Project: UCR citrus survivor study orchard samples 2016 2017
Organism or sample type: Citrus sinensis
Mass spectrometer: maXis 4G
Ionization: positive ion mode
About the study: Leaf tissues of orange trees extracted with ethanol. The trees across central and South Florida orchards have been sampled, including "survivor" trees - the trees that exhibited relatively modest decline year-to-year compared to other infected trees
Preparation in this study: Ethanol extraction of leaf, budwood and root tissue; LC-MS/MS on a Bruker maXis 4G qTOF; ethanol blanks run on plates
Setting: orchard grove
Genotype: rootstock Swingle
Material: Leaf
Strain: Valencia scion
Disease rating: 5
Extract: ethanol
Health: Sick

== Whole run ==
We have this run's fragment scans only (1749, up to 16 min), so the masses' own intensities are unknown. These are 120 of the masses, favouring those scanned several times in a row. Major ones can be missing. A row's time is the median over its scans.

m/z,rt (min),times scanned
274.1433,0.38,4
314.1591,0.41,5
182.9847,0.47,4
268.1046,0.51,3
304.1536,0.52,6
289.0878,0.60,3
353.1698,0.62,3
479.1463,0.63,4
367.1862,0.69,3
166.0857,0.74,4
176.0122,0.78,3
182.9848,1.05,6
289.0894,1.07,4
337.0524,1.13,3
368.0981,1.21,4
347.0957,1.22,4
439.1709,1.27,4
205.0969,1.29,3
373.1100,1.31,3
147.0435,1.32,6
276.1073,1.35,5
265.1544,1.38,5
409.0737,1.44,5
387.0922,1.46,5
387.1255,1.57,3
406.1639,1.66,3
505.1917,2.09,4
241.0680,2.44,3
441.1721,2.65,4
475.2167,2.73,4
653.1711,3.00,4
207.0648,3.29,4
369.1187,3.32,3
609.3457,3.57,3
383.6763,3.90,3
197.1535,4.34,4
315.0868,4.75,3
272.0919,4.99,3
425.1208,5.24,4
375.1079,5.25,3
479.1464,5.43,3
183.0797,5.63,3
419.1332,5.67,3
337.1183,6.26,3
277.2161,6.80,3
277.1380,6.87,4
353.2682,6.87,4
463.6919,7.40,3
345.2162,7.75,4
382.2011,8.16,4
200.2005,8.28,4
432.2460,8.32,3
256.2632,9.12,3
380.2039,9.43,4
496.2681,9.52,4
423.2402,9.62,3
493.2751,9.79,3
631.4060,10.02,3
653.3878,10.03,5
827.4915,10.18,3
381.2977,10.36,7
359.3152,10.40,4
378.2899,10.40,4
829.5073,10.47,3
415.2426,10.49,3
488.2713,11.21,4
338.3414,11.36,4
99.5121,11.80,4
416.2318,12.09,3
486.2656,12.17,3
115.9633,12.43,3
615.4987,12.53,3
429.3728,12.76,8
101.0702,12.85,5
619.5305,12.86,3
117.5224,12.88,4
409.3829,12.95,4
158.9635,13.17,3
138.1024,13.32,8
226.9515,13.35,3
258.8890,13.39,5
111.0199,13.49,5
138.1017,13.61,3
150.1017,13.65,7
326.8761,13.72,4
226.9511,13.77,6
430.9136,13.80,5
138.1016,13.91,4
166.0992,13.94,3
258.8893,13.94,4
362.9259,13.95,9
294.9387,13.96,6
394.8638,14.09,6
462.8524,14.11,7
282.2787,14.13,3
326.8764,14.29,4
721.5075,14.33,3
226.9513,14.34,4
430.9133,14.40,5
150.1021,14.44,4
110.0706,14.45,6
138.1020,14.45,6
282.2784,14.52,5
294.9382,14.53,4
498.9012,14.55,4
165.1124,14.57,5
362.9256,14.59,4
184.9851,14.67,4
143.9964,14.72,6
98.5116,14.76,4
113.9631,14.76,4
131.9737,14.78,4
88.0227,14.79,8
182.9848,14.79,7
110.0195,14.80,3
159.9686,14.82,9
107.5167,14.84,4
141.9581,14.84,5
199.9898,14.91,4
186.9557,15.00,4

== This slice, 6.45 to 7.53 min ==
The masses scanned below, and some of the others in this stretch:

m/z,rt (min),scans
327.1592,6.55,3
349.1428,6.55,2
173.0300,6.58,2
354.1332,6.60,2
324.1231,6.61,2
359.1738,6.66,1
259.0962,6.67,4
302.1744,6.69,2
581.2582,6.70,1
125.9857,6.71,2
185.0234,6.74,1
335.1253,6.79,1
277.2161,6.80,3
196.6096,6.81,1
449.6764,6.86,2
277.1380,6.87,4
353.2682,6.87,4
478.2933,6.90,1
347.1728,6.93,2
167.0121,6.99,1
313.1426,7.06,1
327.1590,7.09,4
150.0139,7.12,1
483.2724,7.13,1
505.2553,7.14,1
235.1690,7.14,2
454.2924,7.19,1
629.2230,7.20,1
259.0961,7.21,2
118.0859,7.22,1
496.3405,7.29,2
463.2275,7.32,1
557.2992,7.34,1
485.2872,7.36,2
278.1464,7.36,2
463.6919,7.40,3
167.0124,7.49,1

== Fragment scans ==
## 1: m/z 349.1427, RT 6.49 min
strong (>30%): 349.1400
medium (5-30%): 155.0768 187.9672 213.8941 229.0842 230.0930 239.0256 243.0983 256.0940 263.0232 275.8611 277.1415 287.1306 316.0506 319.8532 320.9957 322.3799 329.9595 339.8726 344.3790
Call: Ion formula probably C20H22NaO4+. This ion alone may not settle the call.

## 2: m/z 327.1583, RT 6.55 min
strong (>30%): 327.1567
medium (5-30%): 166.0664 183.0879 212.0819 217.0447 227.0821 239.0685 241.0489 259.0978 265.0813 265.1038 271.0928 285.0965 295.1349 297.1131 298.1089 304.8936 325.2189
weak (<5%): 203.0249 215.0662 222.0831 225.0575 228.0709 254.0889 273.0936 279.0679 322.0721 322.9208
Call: Ion formula probably C20H23O4+.

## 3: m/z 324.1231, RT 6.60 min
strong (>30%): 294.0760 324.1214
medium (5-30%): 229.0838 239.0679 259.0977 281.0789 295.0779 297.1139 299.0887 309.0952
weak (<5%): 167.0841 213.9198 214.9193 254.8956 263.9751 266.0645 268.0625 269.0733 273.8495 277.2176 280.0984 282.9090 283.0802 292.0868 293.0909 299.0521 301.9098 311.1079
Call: Ion formula probably C19H18NO4+.

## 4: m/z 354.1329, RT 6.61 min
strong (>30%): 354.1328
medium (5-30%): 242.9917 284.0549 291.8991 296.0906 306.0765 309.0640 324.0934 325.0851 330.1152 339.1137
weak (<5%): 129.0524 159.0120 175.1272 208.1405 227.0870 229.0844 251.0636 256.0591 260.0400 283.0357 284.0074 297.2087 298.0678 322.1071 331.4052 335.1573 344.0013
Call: Ion formula probably C20H20NO5+.

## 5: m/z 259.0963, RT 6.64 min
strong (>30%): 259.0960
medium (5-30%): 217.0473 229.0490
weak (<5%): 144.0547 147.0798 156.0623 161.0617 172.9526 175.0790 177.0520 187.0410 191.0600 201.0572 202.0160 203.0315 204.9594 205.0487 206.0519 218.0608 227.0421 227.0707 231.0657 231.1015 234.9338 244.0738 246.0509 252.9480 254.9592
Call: The ion is C15H15O4+.
Ranked candidates for C15H14O4 [M+H]+:
5-Methoxyseselin, COc1cc2c(c3oc(=O)ccc13)C=CC(C)(C)O2 (10%)
Alloxanthoxyletin, COc1cc2oc(=O)ccc2c2c1C=CC(C)(C)O2 (5%)
6-methoxy-8,8-dimethyl-2H,8H-pyrano[3,2-g]chromen-2-one, COC1=CC(C)(C)Oc2cc3oc(=O)ccc3cc21 (5%)
something else (80%)

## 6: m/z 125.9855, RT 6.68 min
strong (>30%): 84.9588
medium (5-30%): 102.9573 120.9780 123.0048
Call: Reads as calcium adduct ion (CaC3H4NO2+). This scan alone may not settle the call.

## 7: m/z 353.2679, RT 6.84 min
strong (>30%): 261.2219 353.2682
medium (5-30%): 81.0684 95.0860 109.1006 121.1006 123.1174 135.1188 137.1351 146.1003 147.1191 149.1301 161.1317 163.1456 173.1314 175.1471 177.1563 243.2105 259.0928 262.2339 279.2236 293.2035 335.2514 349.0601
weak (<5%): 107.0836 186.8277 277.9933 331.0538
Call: The ion is C21H37O4+. Likely class: Fatty Acyls.

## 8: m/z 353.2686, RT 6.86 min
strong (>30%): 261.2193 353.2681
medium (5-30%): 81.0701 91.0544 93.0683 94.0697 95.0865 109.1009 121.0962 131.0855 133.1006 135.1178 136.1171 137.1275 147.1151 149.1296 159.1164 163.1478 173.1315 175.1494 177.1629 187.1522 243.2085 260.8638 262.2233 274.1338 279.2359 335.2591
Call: The ion is C21H37O4+. Likely class: Fatty Acyls.

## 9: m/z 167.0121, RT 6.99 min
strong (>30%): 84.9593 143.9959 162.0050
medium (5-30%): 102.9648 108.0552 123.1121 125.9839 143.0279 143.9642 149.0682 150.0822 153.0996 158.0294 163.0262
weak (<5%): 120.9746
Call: Reads as calcium adduct ion (CaC5H7N2O2+). This scan alone may not settle the call.

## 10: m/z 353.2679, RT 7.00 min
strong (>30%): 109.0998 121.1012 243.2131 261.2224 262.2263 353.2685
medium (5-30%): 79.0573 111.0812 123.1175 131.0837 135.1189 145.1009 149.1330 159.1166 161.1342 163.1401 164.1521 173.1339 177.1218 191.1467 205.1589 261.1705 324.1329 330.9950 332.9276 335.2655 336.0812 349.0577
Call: Likely formula C21H36O4 ([M+H]+, ion C21H37O4+).

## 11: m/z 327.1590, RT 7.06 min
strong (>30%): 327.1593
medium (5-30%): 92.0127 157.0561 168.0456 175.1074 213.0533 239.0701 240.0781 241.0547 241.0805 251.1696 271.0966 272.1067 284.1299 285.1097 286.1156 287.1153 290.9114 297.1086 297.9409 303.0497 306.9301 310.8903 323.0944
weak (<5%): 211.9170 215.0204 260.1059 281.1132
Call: The ion is C20H23O4+.

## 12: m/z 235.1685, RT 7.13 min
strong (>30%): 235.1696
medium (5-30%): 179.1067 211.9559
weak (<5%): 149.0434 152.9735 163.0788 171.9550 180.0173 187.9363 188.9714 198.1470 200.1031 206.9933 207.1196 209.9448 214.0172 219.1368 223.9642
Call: Ion formula probably C15H23O2+. This scan alone may not settle the call.

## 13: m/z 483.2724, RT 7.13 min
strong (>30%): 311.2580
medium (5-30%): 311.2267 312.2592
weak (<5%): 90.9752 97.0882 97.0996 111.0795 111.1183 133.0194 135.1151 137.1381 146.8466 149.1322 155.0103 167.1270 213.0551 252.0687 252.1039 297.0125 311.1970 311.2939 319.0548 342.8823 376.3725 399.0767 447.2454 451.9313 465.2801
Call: A weak lead: LPG 16:1, C22H43O9P, [M+H]+. This ion alone may not settle the call.

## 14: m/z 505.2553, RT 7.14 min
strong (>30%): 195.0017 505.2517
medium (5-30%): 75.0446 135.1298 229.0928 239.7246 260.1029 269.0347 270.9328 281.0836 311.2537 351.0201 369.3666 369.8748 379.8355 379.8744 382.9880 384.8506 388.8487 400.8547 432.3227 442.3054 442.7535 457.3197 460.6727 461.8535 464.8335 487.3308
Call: Comes out with scan 13, and together they fit one molecule, C22H43O9P, as [M+H]+ there and [M+Na]+ here. So this ion is probably C22H43NaO9P+.

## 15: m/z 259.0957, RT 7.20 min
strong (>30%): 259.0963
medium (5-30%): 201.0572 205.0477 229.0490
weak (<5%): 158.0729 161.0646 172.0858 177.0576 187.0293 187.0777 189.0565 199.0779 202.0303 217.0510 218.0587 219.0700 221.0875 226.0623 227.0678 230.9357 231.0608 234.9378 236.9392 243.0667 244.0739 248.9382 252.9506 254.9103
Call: The ion is C15H15O4+. This scan alone may not settle the call.
Ranked candidates for C15H14O4 [M+H]+:
Xanthoxyletin, COc1c2c(cc3oc(=O)ccc13)OC(C)(C)C=C2 (7%)
Alloxanthoxyletin, COc1cc2oc(=O)ccc2c2c1C=CC(C)(C)O2 (7%)
6-methoxy-8,8-dimethyl-2H,8H-pyrano[3,2-g]chromen-2-one, COC1=CC(C)(C)Oc2cc3oc(=O)ccc3cc21 (6%)
something else (80%)

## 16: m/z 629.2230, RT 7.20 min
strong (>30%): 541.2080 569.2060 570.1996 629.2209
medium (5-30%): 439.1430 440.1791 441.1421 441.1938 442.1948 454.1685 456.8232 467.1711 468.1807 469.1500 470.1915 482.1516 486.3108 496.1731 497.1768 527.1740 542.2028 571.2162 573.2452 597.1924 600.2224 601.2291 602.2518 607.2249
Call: Ion formula probably C30H38NaO13+. This scan alone may not settle the call.

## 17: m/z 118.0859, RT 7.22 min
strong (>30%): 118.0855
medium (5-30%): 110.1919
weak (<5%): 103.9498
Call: Ion formula probably C5H12NO2+. This scan alone may not settle the call.

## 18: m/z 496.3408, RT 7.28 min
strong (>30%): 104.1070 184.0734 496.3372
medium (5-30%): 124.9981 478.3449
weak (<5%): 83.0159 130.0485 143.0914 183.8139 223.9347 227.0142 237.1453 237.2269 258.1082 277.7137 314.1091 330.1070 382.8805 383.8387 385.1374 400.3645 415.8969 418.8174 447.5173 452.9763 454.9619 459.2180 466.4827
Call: LPC 16:0, C24H50NO7P, [M+H]+; lysophosphatidylcholine by its class-specific fragments.

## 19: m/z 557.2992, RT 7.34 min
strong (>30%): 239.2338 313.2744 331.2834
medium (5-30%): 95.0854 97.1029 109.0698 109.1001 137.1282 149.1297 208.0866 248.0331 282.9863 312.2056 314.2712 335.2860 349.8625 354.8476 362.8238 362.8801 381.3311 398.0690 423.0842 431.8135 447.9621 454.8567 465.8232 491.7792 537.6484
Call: Probably SQMG 16:0, C25H48O11S, as [M+H]+.

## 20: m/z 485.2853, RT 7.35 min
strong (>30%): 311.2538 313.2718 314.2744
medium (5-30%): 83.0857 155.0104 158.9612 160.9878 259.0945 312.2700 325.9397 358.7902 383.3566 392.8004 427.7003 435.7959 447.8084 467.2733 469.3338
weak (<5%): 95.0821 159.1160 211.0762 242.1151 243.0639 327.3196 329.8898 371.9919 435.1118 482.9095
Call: A weak lead: LPG 16:0, C22H45O9P, [M+H]+.

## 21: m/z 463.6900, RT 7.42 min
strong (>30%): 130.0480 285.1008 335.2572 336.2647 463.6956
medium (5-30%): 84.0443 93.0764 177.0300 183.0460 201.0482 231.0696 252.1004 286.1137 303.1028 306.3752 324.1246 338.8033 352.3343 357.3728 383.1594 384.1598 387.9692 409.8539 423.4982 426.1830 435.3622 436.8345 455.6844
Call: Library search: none. Formula: undetermined. Fragments with one fitting formula: 84.0443 C4H6NO+. Possible markers: 84.0443 (glutamate or glutamine fragment).

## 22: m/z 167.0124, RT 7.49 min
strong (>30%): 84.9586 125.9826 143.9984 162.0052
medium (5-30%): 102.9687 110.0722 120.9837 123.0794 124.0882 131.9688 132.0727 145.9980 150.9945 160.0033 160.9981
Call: Reads as calcium adduct ion (CaC5H7N2O2+).

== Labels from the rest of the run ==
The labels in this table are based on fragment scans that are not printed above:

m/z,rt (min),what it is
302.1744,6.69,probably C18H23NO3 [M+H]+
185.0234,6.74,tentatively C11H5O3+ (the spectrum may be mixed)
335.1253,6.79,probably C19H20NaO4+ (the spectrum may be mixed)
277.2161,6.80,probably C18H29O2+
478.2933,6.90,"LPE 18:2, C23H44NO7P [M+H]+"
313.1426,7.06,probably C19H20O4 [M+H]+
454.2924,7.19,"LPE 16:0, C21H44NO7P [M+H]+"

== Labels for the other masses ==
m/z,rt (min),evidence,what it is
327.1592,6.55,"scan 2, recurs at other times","tentatively C20H23O4+ (perhaps background, or a peak's tail)"
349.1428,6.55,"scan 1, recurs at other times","tentatively C20H22NaO4+ (perhaps background, or a peak's tail)"
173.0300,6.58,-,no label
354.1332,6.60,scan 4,tentatively C20H20NO5+
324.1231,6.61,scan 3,tentatively C19H18NO4+
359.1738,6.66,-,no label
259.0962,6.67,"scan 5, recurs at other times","C15H15O4+ (perhaps background, or a peak's tail)"
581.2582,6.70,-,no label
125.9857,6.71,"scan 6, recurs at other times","probably a calcium adduct ion (perhaps background, or a peak's tail)"
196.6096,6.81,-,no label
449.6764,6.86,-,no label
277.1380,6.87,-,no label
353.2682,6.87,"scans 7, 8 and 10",probably C21H36O4 [M+H]+
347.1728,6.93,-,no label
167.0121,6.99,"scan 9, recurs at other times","probably a calcium adduct ion (perhaps background, or a peak's tail)"
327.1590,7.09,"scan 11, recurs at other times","probably C20H23O4+ (perhaps background, or a peak's tail)"
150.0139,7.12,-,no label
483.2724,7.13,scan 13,"tentatively LPG 16:1, C22H43O9P [M+H]+"
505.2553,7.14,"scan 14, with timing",probably [M+Na]+ of the molecule that gives 483.2724 (tentatively LPG 16:1)
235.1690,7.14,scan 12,tentatively C15H23O2+
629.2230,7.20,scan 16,tentatively C30H38NaO13+
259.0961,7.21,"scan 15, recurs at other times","probably C15H15O4+ (perhaps background, or a peak's tail)"
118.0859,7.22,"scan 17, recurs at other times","tentatively C5H12NO2+ (perhaps background, or a peak's tail)"
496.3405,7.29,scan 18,"LPC 16:0, C24H50NO7P [M+H]+"
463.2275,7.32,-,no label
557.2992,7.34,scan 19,"likely SQMG 16:0, C25H48O11S [M+H]+"
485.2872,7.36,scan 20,"tentatively LPG 16:0, C22H45O9P [M+H]+"
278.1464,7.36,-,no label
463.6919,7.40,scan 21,no label
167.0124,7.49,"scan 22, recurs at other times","probably a calcium adduct ion (perhaps background, or a peak's tail)"

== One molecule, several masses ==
- At 7.13 min, 2 masses probably come from one molecule, tentatively LPG 16:1 (C22H43O9P): 483.2724 [M+H]+ and 505.2553 [M+Na]+.